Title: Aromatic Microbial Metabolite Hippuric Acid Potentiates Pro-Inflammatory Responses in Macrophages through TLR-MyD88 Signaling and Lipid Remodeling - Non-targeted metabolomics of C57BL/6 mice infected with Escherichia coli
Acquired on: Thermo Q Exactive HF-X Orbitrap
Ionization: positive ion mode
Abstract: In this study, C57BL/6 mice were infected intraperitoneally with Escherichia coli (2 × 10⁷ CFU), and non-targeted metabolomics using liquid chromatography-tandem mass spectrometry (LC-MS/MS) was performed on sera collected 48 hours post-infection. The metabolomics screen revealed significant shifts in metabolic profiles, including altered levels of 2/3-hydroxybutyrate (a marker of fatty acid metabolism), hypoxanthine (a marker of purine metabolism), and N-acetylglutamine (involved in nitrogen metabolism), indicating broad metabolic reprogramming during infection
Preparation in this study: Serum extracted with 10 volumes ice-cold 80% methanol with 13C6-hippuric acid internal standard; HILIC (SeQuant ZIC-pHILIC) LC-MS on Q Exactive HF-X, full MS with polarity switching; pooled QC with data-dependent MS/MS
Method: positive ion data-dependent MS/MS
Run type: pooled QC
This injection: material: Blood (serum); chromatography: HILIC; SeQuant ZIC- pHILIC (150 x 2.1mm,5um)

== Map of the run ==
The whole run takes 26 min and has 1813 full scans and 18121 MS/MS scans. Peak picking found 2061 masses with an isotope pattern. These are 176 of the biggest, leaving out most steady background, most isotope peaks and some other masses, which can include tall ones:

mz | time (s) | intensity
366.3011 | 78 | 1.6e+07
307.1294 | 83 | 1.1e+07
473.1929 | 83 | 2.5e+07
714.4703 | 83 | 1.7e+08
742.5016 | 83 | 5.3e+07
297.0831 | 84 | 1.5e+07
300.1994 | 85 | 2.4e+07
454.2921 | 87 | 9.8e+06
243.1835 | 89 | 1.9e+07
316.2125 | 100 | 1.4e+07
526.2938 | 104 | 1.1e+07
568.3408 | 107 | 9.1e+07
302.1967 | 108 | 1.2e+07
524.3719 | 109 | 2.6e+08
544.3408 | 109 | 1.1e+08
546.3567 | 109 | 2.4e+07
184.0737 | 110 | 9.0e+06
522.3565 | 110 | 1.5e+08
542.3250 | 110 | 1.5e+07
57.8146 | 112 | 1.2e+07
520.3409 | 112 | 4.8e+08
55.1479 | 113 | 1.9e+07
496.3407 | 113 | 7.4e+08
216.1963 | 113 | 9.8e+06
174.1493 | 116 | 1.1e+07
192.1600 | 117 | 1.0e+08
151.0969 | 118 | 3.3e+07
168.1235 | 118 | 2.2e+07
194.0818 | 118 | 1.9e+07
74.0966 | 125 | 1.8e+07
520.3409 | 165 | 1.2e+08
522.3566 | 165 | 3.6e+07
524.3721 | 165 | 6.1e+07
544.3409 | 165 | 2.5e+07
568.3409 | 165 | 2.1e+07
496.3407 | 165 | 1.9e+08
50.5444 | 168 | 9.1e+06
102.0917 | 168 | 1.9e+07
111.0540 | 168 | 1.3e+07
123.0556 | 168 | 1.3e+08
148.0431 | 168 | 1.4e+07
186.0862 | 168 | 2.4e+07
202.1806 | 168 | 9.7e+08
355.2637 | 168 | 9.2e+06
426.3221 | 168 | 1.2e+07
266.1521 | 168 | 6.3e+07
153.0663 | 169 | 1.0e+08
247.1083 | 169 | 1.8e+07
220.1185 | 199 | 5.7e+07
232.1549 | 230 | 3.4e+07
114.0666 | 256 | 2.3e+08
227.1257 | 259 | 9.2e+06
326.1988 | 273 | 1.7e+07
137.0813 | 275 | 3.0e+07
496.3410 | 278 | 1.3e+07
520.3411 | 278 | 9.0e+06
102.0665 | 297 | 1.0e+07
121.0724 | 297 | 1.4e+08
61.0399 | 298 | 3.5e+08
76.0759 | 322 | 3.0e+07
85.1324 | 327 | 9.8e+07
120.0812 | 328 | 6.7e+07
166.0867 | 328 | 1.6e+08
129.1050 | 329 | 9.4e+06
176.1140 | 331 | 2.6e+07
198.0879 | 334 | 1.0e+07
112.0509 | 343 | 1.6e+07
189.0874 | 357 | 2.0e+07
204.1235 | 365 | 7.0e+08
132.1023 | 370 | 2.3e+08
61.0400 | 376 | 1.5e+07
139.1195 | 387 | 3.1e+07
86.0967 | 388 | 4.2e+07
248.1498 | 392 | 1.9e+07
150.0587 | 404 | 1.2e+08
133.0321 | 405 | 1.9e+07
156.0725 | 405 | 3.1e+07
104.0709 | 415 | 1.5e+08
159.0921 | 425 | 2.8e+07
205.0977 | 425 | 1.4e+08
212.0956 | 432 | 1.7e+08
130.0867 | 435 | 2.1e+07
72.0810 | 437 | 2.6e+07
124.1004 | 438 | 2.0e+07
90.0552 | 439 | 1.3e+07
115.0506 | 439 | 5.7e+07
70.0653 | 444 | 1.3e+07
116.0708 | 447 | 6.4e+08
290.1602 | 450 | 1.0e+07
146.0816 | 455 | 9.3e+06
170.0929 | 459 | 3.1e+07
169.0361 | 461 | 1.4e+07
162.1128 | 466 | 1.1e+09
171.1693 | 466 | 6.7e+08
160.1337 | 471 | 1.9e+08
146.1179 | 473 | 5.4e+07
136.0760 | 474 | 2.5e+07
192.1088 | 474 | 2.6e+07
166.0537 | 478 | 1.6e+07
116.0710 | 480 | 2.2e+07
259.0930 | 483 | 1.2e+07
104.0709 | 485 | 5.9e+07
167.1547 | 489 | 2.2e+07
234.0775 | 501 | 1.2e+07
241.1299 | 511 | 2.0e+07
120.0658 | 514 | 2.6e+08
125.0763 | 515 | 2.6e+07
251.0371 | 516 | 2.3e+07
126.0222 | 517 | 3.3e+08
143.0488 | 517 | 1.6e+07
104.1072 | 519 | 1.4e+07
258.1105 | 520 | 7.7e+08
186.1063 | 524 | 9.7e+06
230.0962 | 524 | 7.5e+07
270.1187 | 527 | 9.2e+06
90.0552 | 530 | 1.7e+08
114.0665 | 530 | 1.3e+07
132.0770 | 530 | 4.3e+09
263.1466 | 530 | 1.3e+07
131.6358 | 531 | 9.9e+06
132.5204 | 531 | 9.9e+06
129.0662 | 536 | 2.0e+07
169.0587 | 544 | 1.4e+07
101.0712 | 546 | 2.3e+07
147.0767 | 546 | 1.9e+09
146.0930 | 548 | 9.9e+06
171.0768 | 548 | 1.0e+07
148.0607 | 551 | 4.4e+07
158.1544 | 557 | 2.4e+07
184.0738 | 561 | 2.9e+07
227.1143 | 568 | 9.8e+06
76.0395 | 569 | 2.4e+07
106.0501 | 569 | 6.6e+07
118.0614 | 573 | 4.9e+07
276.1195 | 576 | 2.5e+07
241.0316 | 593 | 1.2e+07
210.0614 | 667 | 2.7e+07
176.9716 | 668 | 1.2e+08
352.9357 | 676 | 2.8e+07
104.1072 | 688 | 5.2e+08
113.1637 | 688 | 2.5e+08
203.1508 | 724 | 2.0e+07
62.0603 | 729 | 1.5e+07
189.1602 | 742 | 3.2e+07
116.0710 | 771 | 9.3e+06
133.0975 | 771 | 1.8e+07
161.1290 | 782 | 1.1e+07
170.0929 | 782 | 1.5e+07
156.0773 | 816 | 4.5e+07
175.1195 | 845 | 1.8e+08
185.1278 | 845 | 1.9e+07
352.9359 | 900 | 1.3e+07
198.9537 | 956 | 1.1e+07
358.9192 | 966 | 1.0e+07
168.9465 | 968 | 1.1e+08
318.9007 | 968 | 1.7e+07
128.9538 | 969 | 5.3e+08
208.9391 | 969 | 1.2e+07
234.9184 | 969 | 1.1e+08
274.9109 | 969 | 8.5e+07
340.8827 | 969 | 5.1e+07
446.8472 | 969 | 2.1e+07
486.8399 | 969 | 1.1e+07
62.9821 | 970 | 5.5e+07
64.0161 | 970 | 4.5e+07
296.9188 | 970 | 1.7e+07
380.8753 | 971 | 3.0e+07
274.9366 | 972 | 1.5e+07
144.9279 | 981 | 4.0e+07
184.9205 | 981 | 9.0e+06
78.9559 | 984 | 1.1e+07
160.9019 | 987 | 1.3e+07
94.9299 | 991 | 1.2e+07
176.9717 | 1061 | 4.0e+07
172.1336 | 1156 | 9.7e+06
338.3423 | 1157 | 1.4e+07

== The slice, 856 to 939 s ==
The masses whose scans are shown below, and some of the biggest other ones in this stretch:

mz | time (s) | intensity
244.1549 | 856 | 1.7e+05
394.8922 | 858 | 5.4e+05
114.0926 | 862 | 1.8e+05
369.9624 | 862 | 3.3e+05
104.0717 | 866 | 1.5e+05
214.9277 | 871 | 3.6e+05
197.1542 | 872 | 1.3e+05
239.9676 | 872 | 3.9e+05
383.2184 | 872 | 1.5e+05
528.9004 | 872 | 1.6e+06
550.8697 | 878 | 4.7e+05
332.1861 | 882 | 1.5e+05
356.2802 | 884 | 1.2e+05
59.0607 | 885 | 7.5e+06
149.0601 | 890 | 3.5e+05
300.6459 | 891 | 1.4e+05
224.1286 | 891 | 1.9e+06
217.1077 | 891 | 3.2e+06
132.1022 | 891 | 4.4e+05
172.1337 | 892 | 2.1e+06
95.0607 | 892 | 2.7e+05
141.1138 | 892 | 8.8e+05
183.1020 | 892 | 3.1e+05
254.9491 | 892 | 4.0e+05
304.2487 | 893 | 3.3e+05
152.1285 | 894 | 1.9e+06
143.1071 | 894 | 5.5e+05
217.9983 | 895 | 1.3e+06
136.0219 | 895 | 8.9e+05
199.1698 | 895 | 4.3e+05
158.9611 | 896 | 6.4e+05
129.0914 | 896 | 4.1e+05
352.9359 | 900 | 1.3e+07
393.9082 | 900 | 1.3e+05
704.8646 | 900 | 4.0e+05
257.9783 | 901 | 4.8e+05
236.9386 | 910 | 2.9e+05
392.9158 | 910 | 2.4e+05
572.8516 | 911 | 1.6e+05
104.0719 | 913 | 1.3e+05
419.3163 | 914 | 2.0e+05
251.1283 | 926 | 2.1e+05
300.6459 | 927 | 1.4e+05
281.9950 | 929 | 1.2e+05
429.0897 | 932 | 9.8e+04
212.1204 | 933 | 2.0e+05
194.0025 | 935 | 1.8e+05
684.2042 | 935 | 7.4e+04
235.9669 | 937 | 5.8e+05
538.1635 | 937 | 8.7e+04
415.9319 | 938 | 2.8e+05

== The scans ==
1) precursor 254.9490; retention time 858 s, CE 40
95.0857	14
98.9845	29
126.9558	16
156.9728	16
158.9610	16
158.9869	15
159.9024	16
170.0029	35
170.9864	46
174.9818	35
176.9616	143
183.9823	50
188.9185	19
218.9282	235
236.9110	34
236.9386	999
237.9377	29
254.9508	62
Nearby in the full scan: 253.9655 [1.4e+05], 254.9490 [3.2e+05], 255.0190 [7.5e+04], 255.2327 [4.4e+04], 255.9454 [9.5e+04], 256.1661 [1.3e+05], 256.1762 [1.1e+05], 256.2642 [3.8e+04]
Likely inorganic or metal-containing ion.

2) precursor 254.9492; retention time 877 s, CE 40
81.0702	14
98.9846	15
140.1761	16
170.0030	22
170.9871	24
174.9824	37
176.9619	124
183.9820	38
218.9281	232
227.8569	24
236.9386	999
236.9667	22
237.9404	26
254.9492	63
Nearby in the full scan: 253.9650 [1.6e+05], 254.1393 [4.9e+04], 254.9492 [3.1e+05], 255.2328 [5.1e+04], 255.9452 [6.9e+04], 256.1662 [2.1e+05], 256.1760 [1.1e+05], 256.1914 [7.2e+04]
Likely inorganic or metal-containing ion.

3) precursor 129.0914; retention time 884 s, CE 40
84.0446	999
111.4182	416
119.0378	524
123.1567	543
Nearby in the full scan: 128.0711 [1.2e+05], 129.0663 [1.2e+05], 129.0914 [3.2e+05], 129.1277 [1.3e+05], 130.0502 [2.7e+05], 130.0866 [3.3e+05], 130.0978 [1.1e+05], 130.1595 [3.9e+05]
Ion formula C7H13O2+; adduct and structure open. Much of the strong signal is not assigned to this ion. The spectrum may be mixed.

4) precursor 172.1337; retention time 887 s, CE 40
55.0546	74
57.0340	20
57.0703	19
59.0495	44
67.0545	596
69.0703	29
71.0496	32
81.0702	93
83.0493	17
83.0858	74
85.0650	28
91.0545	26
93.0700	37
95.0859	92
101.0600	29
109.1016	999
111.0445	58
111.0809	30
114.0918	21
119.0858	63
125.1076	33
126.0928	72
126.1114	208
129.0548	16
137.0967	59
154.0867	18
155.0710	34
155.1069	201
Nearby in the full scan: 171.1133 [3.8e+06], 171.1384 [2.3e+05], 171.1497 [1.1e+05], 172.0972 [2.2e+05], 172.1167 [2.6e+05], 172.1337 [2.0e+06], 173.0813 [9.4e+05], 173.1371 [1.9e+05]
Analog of FA 9:2; mass difference +17.0265, +H3N. Ion formula C9H18NO2+. Probably ammonia added, most simply the ammonium adduct of the same compound; the site is not known. The formula is firmer than the structure.
Peak assignments:
  55.0546 C4H7+
  57.0340 C3H5O+
  57.0703 C4H9+
  59.0495 C3H7O+
  67.0545 C5H7+
  69.0703 C5H9+
  71.0496 C4H7O+
  81.0702 C6H9+ (C3H9NO2 lost)
  83.0858 C6H11+ (C3H7NO2 lost)
  85.0650 C5H9O+ (C4H9NO lost)
  91.0545 C7H7+
  93.0700 C7H9+
  95.0859 C7H11+ (C2H7NO2 lost)
  109.1016 C8H13+ (CH5NO2 lost)
  111.0809 C7H11O+ (C2H7NO lost)
  114.0918 C6H12NO+ (C3H6O lost)
  119.0858 C9H11+ (2 H2O + NH3 lost)
  137.0967 C9H13O+ (H2O + NH3 lost)
  155.1069 C9H15O2+ (NH3 lost)

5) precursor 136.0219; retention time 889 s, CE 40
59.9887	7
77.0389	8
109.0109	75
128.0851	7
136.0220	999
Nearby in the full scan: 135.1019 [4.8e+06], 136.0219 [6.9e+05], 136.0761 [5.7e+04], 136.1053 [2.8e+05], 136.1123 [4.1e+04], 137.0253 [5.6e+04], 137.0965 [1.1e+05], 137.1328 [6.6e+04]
Ion formula C7H6NS+; adduct and structure open.
Peak assignments:
  77.0389 C6H5+ (CHNS lost)
  109.0109 C6H5S+ (HCN lost)
  136.0220 C7H6NS+ precursor

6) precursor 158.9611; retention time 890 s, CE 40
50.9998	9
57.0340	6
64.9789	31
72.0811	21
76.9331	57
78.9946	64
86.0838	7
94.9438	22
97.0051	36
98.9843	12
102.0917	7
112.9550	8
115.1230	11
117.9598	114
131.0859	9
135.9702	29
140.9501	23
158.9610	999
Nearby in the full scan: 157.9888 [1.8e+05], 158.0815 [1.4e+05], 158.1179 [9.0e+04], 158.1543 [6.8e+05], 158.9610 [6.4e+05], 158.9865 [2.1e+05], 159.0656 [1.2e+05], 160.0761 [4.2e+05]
Ion formula CH5O5P2+; adduct and structure open. This ion alone may not settle the call.

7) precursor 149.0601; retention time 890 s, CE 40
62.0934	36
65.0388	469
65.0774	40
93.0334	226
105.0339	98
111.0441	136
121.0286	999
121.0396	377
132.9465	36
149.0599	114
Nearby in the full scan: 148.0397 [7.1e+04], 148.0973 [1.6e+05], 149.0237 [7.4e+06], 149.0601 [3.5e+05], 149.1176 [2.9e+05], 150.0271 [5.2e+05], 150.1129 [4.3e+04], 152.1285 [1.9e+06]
Ion formula C9H9O2+; adduct and structure open.
Candidates for C9H10O3 [M+H-H2O]+, with the chance of each:
  Ethyl salicylate, CCOC(=O)c1ccccc1O, p=20%
  2-Ethoxybenzoic acid, CCOc1ccccc1C(=O)O, p=3%
  not listed, p=77%
Peak assignments:
  65.0388 C5H5+ (C4H4O2 lost)
  93.0334 C6H5O+ (C3H4O lost)
  105.0339 C7H5O+ (C2H4O lost)
  111.0441 C6H7O2+ (C3H2 lost)
  121.0286 C7H5O2+ (C2H4 lost)
  149.0599 C9H9O2+ precursor

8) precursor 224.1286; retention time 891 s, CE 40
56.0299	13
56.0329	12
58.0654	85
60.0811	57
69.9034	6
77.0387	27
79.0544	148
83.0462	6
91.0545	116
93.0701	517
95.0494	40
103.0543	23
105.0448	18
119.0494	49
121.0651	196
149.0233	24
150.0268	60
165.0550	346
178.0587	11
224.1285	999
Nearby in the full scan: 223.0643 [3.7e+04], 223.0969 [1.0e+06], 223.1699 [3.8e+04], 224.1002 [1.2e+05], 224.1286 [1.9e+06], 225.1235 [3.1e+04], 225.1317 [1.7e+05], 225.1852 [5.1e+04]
Ion formula C12H18NO3+; adduct and structure open.
Candidates for C12H18NO3 [M]+, with the chance of each:
  tyrosine betaine, C[N+](C)(C)C(Cc1ccc(O)cc1)C(=O)O, p=10%
  C[N+](C)(C)CC(OC(=O)O)c1ccccc1 (in silico), p=5%
  not listed, p=85%
Peak assignments:
  58.0654 C3H8N+
  60.0811 C3H10N+
  77.0387 C6H5+
  79.0544 C6H7+
  91.0545 C7H7+
  93.0701 C7H9+
  95.0494 C6H7O+
  103.0543 C8H7+
  119.0494 C8H7O+
  121.0651 C8H9O+
  165.0550 C9H9O3+ (C3H9N lost)
  224.1285 C12H18NO3+ precursor

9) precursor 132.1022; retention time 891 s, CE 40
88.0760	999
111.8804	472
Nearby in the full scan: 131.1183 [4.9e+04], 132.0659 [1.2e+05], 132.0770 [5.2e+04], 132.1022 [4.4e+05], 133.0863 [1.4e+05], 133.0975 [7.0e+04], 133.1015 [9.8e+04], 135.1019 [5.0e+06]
Ion formula C6H14NO2+; adduct and structure open. This ion alone may not settle the call.
Peak assignments:
  88.0760 C4H10NO+ (C2H4O lost)

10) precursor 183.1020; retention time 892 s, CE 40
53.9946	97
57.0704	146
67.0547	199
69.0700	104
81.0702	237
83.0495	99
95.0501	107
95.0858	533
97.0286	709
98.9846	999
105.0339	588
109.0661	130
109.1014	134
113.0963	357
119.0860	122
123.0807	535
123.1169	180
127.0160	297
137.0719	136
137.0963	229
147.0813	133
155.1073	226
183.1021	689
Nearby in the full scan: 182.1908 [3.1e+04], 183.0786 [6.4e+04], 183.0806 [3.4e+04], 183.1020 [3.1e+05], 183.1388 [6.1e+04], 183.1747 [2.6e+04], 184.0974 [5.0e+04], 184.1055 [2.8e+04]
Ion formula C10H15O3+; adduct and structure open.
Peak assignments:
  57.0704 C4H9+
  67.0547 C5H7+
  69.0700 C5H9+
  81.0702 C6H9+
  83.0495 C5H7O+
  95.0501 C6H7O+ (C4H8O2 lost)
  95.0858 C7H11+ (C3H4O3 lost)
  97.0286 C5H5O2+ (C5H10O lost)
  105.0339 C7H5O+
  109.0661 C7H9O+ (C3H6O2 lost)
  109.1014 C8H13+ (C2H2O3 lost)
  113.0963 C7H13O+ (C3H2O2 lost)
  119.0860 C9H11+ (CH2O2 + H2O lost)
  123.0807 C8H11O+ (C2H4O2 lost)
  137.0963 C9H13O+ (CH2O2 lost)
  147.0813 C10H11O+ (2 H2O lost)
  155.1073 C9H15O2+ (CO lost)
  183.1021 C10H15O3+ precursor

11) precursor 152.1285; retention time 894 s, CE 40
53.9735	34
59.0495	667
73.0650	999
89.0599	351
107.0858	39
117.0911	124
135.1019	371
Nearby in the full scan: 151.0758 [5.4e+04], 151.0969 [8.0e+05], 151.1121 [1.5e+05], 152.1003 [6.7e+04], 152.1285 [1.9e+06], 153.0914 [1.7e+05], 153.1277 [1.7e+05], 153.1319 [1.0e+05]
Likely formula C6H14O3 ([M+NH4]+, ion C6H18NO3+). Class: Organooxygen compounds.
Candidates for C6H14O3 [M+NH4]+, with the chance of each:
  2-(2-Ethoxyethoxy)ethanol, CCOCCOCCO, p=60%
  not listed, p=40%
Peak assignments:
  59.0495 C3H7O+
  73.0650 C4H9O+
  89.0599 C4H9O2+
  117.0911 C6H13O2+ (H2O + NH3 lost)
  135.1019 C6H15O3+ (NH3 lost)

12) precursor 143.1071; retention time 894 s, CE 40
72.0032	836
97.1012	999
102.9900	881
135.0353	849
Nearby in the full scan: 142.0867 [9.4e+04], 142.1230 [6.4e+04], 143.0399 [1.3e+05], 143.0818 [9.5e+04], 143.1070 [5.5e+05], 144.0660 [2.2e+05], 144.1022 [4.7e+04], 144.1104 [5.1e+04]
Likely formula C8H14O2 ([M+H]+, ion C8H15O2+).

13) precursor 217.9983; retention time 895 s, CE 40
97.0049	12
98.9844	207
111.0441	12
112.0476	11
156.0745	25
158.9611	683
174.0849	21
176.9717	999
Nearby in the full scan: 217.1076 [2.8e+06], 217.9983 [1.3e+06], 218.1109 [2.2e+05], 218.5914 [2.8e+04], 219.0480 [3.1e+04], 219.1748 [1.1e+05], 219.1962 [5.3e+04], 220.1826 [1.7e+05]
Ion formula probably C3H10NO6P2+. Class: Organic phosphonic acids and derivatives.
Peak assignments:
  158.9611 CH5O5P2+ (C2H5NO lost)
  176.9717 CH7O6P2+ (C2H3N lost)

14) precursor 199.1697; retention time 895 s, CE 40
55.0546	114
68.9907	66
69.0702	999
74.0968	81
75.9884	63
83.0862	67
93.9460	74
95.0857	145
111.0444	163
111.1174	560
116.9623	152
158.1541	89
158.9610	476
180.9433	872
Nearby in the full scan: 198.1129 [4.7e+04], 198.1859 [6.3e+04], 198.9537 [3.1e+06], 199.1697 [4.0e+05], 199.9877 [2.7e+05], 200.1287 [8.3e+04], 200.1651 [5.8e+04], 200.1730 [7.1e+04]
Ion formula C12H23O2+; adduct and structure open.
Peak assignments:
  55.0546 C4H7+
  69.0702 C5H9+
  83.0862 C6H11+
  95.0857 C7H11+
  111.1174 C8H15+ (C4H8O2 lost)

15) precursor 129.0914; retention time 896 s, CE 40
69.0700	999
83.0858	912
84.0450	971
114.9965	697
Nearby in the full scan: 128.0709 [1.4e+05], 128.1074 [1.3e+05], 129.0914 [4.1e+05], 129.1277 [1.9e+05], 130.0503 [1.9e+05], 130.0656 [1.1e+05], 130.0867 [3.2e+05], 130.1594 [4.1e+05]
Likely formula C7H12O2 ([M+H]+, ion C7H13O2+). The spectrum may be mixed.
Candidates for C7H12O2 [M+H]+, with the chance of each:
  5-propyloxolan-2-one, CCCC1CCC(=O)O1, p=41%
  Methyl (Z)-3-hexenoate, CCC=CCC(=O)OC, p=7%
  4-(2-methylpropyl)oxetan-2-one, CC(C)CC1CC(=O)O1, p=4%
  not listed, p=48%
Peak assignments:
  69.0700 C5H9+ (C2H4O2 lost)
  83.0858 C6H11+ (CH2O2 lost)

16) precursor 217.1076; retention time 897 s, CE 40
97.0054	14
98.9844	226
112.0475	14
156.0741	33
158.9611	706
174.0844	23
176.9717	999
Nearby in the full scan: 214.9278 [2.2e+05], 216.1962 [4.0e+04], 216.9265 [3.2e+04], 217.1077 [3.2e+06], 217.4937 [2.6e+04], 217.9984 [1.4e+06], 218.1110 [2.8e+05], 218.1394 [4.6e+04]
Ion formula C10H17O5+; adduct and structure open. This ion alone may not settle the call. Much of the strong signal is not assigned to this ion.

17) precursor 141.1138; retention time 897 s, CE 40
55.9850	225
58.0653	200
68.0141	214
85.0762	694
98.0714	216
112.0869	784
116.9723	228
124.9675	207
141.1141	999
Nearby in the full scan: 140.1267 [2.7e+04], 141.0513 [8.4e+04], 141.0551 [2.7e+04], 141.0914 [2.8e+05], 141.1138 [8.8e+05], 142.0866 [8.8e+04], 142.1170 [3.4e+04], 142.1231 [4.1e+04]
Likely Methenamine, C1N2CN3CN1CN(C2)C3 or a close isomer (C6H12N4, [M+H]+).
Candidates for C6H12N4 [M+H]+, with the chance of each:
  Methenamine, C1N2CN3CN1CN(C2)C3, p=38%
  1,2,3,4,5,6,7,8-octahydropyrazino[2,3-b]pyrazine, C1CNC2=C(N1)NCCN2, p=4%
  not listed, p=58%
Peak assignments:
  58.0653 C3H8N+ (C3H5N3 lost)
  85.0762 C4H9N2+ (C2H4N2 lost)
  98.0714 C4H8N3+ (C2H5N lost)
  112.0869 C5H10N3+ (CH3N lost)
  141.1141 C6H13N4+ precursor

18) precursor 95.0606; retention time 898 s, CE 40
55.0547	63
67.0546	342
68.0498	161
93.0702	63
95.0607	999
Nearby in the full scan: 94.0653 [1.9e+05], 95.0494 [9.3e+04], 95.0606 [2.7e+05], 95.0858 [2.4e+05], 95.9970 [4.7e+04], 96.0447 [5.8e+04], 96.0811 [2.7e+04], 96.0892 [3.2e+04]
Likely formula C5H6N2 ([M+H]+, ion C5H7N2+). The spectrum may be mixed.

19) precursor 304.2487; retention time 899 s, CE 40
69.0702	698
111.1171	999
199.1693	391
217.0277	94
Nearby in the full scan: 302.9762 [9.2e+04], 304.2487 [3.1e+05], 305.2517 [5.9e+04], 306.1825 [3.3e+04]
Likely 2,2,4-Trimethyl-1,3-pentadienol diisobutyrate, CC(C)C(=O)OCC(C)(C)C(OC(=O)C(C)C)C(C)C or a close isomer (C16H30O4, [M+NH4]+). Class: Carboxylic acids and derivatives.
Candidates for C16H30O4 [M+NH4]+, with the chance of each:
  2,2,4-Trimethyl-1,3-pentadienol diisobutyrate, CC(C)C(=O)OCC(C)(C)C(OC(=O)C(C)C)C(C)C, p=45%
  not listed, p=55%
Peak assignments:
  69.0702 C5H9+
  111.1171 C8H15+
  199.1693 C12H23O2+

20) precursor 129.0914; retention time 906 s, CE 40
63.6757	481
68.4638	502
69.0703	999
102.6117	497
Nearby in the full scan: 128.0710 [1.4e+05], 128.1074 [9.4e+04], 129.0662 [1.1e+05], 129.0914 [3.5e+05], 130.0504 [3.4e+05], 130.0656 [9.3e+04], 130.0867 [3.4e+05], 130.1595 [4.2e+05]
Ion formula C7H13O2+; adduct and structure open. A better scan would help confirm this.

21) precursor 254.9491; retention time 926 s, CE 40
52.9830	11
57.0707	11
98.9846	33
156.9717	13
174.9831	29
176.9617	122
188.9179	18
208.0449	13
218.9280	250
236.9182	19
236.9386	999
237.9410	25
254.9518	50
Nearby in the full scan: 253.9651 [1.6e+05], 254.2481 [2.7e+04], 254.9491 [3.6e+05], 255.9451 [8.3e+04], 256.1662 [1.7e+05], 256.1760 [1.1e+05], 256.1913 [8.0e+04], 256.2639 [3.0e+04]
Likely inorganic or metal-containing ion.

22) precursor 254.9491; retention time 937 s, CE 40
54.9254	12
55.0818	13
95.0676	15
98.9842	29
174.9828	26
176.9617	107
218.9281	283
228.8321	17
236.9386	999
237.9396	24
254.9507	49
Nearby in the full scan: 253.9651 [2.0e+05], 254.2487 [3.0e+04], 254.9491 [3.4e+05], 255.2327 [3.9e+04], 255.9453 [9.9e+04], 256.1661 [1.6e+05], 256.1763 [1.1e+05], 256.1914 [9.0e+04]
Likely inorganic or metal-containing ion.

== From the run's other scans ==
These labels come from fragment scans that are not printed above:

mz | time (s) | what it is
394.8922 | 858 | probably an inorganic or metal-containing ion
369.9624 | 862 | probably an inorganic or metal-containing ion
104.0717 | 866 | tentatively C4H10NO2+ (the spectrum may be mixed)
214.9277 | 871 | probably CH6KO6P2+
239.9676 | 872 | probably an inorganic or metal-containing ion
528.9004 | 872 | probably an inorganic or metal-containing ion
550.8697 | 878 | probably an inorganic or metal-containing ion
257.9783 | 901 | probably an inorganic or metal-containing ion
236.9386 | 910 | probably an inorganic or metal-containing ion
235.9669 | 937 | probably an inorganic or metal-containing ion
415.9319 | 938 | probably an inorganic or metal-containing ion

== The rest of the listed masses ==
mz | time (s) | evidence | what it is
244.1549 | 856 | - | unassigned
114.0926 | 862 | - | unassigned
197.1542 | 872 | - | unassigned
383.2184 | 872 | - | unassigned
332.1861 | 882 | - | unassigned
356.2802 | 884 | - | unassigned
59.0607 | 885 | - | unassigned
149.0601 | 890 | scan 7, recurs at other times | C9H9O2+ (perhaps background, or a peak's tail)
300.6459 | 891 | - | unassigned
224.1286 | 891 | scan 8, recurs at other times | C12H18NO3+ (perhaps background, or a peak's tail)
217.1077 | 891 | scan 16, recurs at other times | probably C10H17O5+ (the spectrum may be mixed) (perhaps background, or a peak's tail)
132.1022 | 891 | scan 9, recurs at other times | probably C6H14NO2+ (perhaps background, or a peak's tail)
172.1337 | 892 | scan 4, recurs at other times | C9H18NO2+ (perhaps background, or a peak's tail)
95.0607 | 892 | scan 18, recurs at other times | probably C5H6N2 [M+H]+ (the spectrum may be mixed) (perhaps background, or a peak's tail)
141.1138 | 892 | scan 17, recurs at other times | likely Methenamine or an isomer, C6H12N4 [M+H]+, usually a lab contaminant (perhaps background, or a peak's tail)
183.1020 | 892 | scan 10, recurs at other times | C10H15O3+ (perhaps background, or a peak's tail)
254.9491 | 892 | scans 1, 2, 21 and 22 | probably an inorganic or metal-containing ion
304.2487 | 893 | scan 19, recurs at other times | likely 2,2,4-Trimethyl-1,3-pentadienol diisobutyrate or an isomer, C16H30O4 [M+NH4]+, usually a lab contaminant (perhaps background, or a peak's tail)
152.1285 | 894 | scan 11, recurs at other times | probably C6H14O3 [M+NH4]+ (perhaps background, or a peak's tail)
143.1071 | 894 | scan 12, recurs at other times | probably C8H14O2 [M+H]+ (perhaps background, or a peak's tail)
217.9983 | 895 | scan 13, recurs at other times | tentatively C3H10NO6P2+ (perhaps background, or a peak's tail)
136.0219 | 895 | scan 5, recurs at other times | C7H6NS+ (perhaps background, or a peak's tail)
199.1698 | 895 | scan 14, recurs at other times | C12H23O2+ (perhaps background, or a peak's tail)
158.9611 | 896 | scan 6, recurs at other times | probably CH5O5P2+ (perhaps background, or a peak's tail)
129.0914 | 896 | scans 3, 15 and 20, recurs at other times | probably C7H12O2 [M+H]+ (the spectrum may be mixed) (perhaps background, or a peak's tail)
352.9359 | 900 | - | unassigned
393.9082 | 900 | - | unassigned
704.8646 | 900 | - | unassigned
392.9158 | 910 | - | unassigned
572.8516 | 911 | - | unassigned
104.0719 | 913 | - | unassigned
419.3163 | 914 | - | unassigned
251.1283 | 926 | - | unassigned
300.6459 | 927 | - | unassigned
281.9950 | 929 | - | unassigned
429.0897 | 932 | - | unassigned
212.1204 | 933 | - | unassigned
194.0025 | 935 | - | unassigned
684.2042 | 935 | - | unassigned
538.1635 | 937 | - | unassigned